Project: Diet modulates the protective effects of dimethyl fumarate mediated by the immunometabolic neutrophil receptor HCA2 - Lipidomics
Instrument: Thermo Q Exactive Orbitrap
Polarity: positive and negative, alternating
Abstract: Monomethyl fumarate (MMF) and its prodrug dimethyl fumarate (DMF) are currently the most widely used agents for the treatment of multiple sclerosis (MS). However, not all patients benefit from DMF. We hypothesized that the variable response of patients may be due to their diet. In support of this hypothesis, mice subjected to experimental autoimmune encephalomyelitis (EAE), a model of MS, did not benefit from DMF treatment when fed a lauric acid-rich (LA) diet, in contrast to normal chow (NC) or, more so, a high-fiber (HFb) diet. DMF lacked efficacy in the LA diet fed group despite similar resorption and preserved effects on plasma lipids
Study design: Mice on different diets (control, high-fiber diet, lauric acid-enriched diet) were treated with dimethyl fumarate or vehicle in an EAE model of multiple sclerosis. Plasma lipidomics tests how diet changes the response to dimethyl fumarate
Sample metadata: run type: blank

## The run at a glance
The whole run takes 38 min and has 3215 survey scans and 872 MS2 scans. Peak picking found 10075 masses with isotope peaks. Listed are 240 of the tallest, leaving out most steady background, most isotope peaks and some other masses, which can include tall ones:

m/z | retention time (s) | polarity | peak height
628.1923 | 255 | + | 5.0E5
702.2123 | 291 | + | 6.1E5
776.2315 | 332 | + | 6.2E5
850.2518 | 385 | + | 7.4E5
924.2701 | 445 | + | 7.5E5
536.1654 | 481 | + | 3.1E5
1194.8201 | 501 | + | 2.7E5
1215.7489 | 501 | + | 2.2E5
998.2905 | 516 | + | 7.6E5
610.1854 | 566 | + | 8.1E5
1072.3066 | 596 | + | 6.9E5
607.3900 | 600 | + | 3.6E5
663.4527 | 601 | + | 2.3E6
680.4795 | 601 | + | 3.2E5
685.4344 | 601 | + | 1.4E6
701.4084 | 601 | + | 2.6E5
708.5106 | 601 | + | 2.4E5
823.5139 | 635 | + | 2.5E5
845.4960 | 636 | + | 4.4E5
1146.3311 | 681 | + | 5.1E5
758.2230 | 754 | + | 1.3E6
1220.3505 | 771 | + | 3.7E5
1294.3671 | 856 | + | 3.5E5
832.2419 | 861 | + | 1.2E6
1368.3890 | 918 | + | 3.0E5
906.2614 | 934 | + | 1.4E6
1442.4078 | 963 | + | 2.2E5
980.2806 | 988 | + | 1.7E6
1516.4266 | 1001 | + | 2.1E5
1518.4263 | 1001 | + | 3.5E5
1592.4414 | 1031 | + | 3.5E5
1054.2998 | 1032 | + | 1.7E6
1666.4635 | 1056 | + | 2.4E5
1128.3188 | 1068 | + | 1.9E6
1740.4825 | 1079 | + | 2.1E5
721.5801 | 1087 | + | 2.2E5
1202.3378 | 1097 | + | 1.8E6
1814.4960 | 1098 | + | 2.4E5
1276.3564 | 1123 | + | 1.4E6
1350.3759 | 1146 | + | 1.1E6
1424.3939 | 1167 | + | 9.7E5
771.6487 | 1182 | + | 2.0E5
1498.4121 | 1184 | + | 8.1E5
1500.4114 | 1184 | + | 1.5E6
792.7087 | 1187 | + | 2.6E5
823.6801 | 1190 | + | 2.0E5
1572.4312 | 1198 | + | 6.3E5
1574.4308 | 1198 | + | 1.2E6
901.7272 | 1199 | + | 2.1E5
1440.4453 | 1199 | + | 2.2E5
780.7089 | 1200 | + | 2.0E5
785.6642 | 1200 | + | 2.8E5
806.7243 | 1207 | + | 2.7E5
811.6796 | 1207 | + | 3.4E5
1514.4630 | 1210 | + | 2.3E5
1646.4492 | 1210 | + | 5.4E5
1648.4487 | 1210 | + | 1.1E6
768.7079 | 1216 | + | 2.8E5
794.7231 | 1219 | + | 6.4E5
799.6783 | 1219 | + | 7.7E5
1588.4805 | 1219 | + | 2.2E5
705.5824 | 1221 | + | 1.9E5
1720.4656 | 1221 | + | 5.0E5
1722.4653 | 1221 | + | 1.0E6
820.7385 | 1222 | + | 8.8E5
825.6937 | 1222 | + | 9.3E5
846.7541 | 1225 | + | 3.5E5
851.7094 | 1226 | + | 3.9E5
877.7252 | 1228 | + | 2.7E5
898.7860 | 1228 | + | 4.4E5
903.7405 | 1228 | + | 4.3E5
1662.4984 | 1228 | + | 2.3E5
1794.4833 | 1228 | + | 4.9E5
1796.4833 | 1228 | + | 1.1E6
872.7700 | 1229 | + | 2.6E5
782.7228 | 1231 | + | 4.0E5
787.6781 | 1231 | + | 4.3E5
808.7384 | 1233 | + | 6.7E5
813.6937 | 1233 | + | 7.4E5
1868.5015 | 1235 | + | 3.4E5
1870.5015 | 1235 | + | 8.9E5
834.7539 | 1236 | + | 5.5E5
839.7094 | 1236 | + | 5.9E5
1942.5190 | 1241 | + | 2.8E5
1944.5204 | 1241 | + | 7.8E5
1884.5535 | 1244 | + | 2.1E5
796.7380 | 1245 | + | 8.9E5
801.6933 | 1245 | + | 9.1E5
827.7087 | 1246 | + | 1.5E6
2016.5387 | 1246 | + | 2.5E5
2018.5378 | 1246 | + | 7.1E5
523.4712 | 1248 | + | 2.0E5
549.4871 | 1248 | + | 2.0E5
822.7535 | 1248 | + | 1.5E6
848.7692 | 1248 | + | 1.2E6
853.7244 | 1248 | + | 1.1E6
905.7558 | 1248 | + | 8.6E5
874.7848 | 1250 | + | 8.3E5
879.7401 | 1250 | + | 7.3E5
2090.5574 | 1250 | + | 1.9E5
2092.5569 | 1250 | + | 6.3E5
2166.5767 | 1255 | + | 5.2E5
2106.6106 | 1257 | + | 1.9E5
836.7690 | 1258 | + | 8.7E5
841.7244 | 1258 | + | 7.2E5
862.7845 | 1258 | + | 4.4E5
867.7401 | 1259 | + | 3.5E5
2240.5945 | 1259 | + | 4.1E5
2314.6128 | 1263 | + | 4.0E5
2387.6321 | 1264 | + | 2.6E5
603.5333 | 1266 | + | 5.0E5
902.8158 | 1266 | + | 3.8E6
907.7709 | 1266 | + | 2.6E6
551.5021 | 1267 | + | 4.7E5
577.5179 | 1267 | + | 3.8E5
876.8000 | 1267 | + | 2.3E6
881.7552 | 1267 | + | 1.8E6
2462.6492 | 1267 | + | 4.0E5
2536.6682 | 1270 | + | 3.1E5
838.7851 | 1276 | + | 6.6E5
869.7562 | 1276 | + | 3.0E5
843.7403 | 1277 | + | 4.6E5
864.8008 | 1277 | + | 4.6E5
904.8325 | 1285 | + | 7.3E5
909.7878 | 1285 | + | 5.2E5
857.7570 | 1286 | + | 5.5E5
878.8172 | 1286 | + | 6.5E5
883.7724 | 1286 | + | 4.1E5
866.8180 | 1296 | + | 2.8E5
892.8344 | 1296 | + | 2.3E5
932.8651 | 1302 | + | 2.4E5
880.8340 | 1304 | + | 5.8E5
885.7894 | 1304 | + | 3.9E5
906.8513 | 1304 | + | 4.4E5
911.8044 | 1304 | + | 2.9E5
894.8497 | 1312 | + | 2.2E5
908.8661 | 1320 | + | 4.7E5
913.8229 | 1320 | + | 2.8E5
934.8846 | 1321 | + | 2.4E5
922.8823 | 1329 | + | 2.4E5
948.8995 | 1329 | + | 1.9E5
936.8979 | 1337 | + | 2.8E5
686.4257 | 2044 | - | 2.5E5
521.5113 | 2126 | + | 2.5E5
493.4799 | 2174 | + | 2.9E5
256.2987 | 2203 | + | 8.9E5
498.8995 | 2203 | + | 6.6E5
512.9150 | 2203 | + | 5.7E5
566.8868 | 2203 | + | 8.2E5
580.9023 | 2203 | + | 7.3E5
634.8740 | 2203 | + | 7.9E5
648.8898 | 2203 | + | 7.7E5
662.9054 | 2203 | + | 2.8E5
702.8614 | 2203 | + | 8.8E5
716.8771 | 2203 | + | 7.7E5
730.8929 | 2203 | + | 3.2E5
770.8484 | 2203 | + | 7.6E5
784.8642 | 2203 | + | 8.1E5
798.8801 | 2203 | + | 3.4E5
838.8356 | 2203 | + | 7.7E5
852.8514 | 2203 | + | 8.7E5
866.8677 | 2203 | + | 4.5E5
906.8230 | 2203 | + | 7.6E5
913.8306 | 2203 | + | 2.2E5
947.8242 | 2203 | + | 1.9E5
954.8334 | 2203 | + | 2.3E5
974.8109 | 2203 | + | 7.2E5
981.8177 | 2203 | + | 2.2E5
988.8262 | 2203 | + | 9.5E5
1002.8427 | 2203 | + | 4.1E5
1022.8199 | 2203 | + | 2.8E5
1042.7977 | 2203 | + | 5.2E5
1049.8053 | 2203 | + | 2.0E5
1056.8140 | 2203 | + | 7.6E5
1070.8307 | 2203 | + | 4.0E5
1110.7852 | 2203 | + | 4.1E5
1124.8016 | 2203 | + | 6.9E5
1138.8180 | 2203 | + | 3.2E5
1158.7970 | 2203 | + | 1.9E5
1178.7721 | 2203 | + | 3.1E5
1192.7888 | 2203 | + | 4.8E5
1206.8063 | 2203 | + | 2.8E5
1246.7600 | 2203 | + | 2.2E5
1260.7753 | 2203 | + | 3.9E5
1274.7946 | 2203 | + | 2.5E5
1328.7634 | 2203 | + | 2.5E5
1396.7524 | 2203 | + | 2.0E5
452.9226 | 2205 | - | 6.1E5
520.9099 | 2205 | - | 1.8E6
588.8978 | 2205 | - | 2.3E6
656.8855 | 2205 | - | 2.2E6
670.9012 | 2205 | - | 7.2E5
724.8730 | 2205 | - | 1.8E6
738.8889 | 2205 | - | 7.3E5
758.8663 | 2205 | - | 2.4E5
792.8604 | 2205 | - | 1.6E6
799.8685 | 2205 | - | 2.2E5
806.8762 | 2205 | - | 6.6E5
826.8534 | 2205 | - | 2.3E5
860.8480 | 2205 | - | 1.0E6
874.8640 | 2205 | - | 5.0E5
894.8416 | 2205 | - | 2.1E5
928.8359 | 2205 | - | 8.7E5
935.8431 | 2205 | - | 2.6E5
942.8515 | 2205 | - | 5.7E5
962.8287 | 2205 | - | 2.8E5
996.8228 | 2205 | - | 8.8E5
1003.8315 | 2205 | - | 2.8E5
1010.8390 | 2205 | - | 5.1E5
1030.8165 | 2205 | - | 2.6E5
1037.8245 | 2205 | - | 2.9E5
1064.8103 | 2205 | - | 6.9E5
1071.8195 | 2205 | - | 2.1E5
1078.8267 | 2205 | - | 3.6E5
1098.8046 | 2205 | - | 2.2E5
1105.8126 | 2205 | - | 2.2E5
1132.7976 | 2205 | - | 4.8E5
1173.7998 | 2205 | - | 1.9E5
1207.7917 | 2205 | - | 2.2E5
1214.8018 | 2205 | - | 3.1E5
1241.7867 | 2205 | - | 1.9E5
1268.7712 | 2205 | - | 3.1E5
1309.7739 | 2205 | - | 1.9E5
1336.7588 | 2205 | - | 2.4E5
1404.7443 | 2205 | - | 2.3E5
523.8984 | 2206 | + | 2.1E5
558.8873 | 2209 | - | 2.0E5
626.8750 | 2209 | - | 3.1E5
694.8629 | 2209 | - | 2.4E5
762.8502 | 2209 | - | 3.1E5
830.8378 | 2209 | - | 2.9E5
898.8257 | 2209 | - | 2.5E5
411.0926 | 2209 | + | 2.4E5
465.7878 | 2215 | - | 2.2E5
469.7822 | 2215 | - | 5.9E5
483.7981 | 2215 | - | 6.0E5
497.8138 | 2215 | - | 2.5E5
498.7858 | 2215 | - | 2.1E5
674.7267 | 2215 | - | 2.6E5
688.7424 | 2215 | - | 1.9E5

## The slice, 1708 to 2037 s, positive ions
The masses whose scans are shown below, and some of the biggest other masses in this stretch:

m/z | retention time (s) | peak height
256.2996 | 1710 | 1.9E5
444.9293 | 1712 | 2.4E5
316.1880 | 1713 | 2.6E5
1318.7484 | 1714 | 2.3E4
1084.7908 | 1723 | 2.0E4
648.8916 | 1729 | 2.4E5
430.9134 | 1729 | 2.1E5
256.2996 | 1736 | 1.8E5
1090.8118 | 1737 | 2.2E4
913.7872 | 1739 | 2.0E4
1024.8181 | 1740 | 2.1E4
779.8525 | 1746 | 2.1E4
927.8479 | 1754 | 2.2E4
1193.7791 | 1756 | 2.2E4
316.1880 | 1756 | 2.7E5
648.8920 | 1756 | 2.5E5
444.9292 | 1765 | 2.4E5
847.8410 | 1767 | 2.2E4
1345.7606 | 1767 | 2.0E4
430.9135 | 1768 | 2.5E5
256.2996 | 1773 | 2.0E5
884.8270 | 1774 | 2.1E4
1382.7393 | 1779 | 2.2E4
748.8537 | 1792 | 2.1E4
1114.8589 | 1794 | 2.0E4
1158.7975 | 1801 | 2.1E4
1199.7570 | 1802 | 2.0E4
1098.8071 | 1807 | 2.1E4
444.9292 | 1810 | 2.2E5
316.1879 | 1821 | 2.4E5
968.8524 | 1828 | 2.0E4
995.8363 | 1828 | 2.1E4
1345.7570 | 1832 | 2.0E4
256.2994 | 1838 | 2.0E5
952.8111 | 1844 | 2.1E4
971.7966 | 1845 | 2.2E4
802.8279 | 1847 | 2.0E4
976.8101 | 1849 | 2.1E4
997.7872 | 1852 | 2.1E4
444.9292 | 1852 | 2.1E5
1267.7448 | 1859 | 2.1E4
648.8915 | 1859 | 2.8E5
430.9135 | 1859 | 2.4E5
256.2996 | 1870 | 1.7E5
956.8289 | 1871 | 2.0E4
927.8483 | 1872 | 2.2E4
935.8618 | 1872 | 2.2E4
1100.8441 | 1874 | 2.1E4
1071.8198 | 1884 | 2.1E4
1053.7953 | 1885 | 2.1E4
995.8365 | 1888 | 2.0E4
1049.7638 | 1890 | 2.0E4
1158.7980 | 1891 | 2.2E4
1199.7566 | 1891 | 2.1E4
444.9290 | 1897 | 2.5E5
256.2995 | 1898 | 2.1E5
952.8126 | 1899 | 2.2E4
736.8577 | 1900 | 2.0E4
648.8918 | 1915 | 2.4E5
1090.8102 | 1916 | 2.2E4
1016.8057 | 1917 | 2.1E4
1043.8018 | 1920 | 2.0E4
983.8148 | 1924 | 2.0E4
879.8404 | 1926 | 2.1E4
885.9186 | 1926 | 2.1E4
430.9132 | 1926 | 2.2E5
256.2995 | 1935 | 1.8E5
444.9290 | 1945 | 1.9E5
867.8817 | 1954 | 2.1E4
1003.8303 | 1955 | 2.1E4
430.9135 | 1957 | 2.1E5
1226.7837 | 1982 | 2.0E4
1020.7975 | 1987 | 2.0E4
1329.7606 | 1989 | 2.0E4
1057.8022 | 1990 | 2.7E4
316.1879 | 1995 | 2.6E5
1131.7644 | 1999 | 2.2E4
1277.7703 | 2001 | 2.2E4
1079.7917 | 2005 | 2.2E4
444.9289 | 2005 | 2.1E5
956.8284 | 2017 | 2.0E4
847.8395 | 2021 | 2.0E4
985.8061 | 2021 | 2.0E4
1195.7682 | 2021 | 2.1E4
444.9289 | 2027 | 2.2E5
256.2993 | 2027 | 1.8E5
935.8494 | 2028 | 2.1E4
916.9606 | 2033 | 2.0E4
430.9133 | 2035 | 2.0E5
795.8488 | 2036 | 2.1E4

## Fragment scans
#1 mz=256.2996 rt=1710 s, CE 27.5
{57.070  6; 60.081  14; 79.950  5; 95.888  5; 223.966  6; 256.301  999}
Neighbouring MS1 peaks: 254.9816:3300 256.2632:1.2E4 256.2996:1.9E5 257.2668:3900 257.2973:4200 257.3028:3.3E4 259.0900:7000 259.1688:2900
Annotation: Ion formula C17H38N+; adduct and structure open. (p = 1.00). Likely class: Organonitrogen compounds.
Chance of each structure for C17H38N [M]+:
  41% Trimethyltetradecylammonium, CCCCCCCCCCCCCC[N+](C)(C)C
  59% other

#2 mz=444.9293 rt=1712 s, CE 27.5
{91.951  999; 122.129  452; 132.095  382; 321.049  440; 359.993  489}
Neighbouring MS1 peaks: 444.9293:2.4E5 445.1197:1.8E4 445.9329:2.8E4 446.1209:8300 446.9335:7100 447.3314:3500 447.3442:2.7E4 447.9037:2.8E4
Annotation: Likely inorganic or metal-containing ion. A better scan would help confirm this. (p = 0.78)

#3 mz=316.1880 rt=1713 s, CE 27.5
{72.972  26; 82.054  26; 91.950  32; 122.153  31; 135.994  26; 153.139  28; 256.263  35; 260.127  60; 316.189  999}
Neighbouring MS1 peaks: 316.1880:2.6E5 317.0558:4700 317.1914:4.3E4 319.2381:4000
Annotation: Tentative composition C17H27NNaO3+. A better scan would help confirm this.

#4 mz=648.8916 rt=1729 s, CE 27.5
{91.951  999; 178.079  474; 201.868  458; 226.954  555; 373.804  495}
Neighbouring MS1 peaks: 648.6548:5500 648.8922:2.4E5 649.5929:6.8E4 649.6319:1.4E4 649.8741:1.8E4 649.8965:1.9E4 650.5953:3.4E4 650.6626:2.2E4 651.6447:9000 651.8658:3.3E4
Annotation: Likely inorganic or metal-containing ion. (p = 0.65)

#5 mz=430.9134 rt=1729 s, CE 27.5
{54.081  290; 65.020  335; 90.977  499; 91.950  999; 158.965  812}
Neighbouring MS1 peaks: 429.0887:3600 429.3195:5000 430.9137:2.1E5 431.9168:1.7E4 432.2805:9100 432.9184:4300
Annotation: Likely salt cluster ion. (p = 0.65)

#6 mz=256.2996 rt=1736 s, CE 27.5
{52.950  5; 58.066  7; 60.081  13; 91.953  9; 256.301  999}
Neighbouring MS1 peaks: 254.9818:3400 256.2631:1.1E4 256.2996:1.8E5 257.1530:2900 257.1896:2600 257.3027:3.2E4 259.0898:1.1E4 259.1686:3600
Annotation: Assigned ions: 60.081 C3H10N+, 58.066 C3H8N+. [M]+ of C17H38N; probably Trimethyltetradecylammonium, CCCCCCCCCCCCCC[N+](C)(C)C or a near isomer. (p = 0.80). Likely class: Organonitrogen compounds.
Chance of each structure for C17H38N [M]+:
  46% Trimethyltetradecylammonium, CCCCCCCCCCCCCC[N+](C)(C)C
  54% other

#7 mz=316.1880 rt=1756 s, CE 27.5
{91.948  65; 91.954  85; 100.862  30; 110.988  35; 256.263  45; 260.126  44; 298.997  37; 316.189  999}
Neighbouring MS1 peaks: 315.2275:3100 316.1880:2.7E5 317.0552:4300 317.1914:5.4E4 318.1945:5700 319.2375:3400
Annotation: Tentative composition C17H27NNaO3+. A better scan would help confirm this.

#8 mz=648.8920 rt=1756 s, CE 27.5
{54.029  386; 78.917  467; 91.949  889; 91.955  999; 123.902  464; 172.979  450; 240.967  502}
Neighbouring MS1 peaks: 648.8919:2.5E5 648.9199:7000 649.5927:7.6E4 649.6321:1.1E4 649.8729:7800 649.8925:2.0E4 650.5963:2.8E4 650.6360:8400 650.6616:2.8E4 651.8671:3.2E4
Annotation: Likely inorganic or metal-containing ion. (p = 0.65)

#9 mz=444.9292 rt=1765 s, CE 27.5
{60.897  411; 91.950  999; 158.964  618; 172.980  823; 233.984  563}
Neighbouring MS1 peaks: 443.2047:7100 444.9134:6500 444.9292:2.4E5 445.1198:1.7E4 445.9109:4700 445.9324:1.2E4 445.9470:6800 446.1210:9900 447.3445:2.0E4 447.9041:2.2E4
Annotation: Likely inorganic or metal-containing ion. (p = 0.65)

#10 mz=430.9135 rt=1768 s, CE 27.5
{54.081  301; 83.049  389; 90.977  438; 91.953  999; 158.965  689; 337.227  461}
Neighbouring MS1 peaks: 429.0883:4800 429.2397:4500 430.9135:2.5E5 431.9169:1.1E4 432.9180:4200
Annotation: Likely salt cluster ion. (p = 0.94)

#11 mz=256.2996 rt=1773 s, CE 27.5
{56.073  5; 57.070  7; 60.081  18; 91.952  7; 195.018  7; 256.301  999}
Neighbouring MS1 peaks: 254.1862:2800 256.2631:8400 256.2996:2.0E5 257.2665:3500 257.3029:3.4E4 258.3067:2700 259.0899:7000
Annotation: Fragment formulas: 60.081 C3H10N+, 57.070 C4H9+. Tentatively Trimethyltetradecylammonium, CCCCCCCCCCCCCC[N+](C)(C)C or a related isomer (C17H38N, [M]+). (p = 0.52). Likely class: Organonitrogen compounds.
Chance of each structure for C17H38N [M]+:
  47% Trimethyltetradecylammonium, CCCCCCCCCCCCCC[N+](C)(C)C
  53% other

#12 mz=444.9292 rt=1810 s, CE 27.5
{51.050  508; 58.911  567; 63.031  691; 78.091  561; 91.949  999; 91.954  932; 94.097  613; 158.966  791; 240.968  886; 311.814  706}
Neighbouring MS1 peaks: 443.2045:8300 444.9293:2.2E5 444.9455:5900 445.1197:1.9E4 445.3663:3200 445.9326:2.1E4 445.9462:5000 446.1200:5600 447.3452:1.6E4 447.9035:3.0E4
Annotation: Likely inorganic or metal-containing ion. (p = 0.65)

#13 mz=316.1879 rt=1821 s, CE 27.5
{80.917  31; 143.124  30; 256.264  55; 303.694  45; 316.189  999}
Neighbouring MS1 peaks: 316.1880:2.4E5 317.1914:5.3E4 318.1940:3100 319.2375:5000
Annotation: Tentative composition C17H27NNaO3+. A better scan would help confirm this.

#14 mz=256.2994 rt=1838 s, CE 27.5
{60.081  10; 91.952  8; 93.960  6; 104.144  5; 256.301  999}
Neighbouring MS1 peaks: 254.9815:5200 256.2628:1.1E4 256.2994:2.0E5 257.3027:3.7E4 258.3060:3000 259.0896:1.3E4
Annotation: Ion formula C17H38N+; adduct and structure open.

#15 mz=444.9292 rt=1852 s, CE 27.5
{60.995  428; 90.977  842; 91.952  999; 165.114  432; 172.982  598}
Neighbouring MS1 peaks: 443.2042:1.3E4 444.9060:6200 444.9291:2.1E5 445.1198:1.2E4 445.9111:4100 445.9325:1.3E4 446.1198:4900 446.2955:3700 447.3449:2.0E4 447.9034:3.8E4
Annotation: Likely inorganic or metal-containing ion. (p = 0.65)

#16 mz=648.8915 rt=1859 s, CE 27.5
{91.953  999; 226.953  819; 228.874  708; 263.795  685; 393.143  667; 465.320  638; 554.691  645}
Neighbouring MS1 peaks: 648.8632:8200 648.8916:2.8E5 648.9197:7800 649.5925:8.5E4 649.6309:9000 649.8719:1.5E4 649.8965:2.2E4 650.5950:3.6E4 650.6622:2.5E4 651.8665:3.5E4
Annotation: Likely inorganic or metal-containing ion. (p = 0.65)

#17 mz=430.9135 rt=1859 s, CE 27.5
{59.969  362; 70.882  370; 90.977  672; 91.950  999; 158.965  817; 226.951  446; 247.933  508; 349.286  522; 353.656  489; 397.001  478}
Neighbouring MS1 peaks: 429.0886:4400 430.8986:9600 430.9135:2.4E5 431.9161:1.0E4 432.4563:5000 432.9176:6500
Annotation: Likely salt cluster ion. (p = 0.65)

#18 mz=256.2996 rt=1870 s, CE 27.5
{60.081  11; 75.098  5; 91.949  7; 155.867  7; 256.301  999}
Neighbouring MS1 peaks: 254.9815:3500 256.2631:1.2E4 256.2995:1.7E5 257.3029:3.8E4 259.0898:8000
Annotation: Ion formula C17H38N+; adduct and structure open.

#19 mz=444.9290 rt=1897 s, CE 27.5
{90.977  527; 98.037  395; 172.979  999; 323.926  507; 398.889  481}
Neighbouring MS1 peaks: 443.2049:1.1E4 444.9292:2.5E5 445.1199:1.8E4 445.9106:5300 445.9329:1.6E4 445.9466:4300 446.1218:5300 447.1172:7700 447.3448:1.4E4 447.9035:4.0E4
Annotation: Likely inorganic or metal-containing ion. (p = 0.65)

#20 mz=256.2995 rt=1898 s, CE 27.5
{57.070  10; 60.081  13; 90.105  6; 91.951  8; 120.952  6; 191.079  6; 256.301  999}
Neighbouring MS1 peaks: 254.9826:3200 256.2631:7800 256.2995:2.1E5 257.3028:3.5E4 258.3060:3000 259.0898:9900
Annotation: Tentative composition C17H38N+. A better scan would help confirm this.

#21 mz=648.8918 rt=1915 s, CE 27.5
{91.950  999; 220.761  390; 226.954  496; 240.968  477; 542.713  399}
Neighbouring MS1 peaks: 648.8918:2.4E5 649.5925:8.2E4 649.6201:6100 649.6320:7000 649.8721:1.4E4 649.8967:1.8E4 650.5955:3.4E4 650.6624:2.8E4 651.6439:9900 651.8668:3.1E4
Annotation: Likely inorganic or metal-containing ion. (p = 0.65)

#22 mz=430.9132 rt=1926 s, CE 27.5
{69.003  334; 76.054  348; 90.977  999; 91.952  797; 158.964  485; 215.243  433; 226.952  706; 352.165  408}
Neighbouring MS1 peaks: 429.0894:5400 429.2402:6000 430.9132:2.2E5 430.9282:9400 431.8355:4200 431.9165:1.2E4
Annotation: Likely salt cluster ion. (p = 0.80)

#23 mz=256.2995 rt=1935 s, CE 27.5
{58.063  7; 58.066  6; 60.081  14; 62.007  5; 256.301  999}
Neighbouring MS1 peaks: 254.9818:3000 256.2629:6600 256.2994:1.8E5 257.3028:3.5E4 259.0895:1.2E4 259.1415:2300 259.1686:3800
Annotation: Tentatively Trimethyltetradecylammonium, CCCCCCCCCCCCCC[N+](C)(C)C or a related isomer (C17H38N, [M]+). (p = 0.52). Likely class: Organonitrogen compounds.
Chance of each structure for C17H38N [M]+:
  48% Trimethyltetradecylammonium, CCCCCCCCCCCCCC[N+](C)(C)C
  52% other

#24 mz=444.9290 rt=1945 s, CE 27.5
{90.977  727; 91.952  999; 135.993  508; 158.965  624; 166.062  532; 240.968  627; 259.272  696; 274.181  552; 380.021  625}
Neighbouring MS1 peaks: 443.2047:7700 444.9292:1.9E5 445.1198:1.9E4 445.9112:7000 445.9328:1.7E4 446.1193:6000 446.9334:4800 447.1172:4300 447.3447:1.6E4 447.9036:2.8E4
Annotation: Likely inorganic or metal-containing ion. A better scan would help confirm this. (p = 0.78)

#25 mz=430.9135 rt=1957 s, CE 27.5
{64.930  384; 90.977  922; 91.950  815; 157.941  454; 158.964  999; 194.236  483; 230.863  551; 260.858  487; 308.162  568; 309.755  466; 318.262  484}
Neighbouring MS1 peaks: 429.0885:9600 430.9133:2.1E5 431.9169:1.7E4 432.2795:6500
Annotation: Likely salt cluster ion. (p = 0.65)

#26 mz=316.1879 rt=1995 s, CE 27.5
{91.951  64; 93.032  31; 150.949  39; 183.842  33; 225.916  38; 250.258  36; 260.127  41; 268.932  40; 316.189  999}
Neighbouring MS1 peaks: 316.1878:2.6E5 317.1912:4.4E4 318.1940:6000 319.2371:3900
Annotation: Tentative composition C17H27NNaO3+. A better scan would help confirm this.

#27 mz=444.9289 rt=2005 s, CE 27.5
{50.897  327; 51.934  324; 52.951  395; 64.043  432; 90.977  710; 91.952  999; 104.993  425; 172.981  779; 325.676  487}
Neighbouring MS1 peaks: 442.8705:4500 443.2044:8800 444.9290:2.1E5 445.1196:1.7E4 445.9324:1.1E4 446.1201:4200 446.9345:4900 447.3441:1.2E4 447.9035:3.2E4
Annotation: Likely inorganic or metal-containing ion. (p = 0.65)

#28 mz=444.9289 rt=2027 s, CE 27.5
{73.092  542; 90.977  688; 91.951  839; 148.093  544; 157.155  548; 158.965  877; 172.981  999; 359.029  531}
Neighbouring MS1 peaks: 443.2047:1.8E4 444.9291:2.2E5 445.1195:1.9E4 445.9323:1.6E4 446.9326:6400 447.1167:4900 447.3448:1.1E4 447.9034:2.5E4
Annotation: Likely inorganic or metal-containing ion. (p = 0.80)

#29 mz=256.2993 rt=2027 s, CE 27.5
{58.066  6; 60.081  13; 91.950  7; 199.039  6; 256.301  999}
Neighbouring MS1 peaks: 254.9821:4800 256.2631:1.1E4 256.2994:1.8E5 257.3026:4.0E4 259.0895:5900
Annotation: [M]+ of C17H38N; probably Trimethyltetradecylammonium, CCCCCCCCCCCCCC[N+](C)(C)C or a near isomer. (p = 0.80). Likely class: Organonitrogen compounds.
Chance of each structure for C17H38N [M]+:
  46% Trimethyltetradecylammonium, CCCCCCCCCCCCCC[N+](C)(C)C
  54% other

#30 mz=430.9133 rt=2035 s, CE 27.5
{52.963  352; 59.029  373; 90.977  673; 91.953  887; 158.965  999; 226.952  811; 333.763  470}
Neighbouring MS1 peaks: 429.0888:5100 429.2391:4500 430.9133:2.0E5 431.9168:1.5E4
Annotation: Likely salt cluster ion. (p = 0.80)

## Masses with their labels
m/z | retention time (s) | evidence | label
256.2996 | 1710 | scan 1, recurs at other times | C17H38N+ (perhaps background, or a peak's tail)
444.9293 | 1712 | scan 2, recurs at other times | probably an inorganic or metal-containing ion (perhaps background, or a peak's tail)
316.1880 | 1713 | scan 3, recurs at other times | tentatively C17H27NNaO3+ (perhaps background, or a peak's tail)
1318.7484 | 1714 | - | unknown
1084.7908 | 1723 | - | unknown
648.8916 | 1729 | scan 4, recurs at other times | probably an inorganic or metal-containing ion (perhaps background, or a peak's tail)
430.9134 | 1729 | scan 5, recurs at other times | probably a salt cluster ion (perhaps background, or a peak's tail)
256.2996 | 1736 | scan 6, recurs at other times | likely Trimethyltetradecylammonium or an isomer, C17H38N [M]+, usually a lab contaminant (perhaps background, or a peak's tail)
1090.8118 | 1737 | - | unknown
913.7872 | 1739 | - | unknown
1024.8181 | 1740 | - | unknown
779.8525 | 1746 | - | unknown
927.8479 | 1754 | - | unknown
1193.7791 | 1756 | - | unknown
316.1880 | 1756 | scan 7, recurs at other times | tentatively C17H27NNaO3+ (perhaps background, or a peak's tail)
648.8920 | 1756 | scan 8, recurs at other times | probably an inorganic or metal-containing ion (perhaps background, or a peak's tail)
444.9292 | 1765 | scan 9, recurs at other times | probably an inorganic or metal-containing ion (perhaps background, or a peak's tail)
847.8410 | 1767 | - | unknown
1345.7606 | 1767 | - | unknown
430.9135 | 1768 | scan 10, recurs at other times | probably a salt cluster ion (perhaps background, or a peak's tail)
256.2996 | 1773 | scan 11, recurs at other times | tentatively Trimethyltetradecylammonium or an isomer, C17H38N [M]+, usually a lab contaminant (perhaps background, or a peak's tail)
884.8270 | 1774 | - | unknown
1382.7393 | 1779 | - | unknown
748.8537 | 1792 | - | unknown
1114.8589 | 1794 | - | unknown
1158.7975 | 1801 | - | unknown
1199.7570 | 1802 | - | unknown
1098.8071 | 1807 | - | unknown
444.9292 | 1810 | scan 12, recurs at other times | probably an inorganic or metal-containing ion (perhaps background, or a peak's tail)
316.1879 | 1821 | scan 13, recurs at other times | tentatively C17H27NNaO3+ (perhaps background, or a peak's tail)
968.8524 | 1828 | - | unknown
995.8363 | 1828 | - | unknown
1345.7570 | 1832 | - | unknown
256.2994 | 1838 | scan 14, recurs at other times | probably C17H38N+ (perhaps background, or a peak's tail)
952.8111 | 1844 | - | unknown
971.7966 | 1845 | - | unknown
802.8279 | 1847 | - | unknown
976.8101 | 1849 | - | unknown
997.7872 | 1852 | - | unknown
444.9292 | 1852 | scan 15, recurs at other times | probably an inorganic or metal-containing ion (perhaps background, or a peak's tail)
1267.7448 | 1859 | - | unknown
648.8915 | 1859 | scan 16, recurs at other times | probably an inorganic or metal-containing ion (perhaps background, or a peak's tail)
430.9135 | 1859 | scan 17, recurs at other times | probably a salt cluster ion (perhaps background, or a peak's tail)
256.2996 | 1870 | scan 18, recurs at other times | probably C17H38N+ (perhaps background, or a peak's tail)
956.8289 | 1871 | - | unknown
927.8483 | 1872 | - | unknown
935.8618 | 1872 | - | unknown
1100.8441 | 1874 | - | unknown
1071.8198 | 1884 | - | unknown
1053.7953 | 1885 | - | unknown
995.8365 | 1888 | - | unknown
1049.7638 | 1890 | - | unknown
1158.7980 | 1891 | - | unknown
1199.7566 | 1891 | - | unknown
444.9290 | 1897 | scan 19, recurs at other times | probably an inorganic or metal-containing ion (perhaps background, or a peak's tail)
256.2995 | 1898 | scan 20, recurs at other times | tentatively C17H38N+ (perhaps background, or a peak's tail)
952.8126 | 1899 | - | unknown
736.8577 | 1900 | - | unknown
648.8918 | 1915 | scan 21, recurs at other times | probably an inorganic or metal-containing ion (perhaps background, or a peak's tail)
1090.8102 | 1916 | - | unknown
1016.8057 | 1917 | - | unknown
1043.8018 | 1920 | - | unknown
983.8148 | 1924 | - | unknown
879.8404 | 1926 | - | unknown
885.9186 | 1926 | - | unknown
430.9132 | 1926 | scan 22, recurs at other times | probably a salt cluster ion (perhaps background, or a peak's tail)
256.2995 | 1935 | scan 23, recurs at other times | tentatively Trimethyltetradecylammonium or an isomer, C17H38N [M]+, usually a lab contaminant (perhaps background, or a peak's tail)
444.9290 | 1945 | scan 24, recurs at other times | probably an inorganic or metal-containing ion (perhaps background, or a peak's tail)
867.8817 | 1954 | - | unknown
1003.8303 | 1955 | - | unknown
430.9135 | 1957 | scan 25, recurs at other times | probably a salt cluster ion (perhaps background, or a peak's tail)
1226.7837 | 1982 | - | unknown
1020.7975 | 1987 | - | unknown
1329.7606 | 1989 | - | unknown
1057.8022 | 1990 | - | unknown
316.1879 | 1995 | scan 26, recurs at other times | tentatively C17H27NNaO3+ (perhaps background, or a peak's tail)
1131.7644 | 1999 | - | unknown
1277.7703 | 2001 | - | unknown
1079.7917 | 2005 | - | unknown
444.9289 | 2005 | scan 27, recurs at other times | probably an inorganic or metal-containing ion (perhaps background, or a peak's tail)
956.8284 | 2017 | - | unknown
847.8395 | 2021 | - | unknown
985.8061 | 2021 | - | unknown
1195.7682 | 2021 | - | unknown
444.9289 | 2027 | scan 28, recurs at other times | probably an inorganic or metal-containing ion (perhaps background, or a peak's tail)
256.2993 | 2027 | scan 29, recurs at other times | likely Trimethyltetradecylammonium or an isomer, C17H38N [M]+, usually a lab contaminant (perhaps background, or a peak's tail)
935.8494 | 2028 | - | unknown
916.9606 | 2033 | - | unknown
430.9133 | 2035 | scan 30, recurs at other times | probably a salt cluster ion (perhaps background, or a peak's tail)
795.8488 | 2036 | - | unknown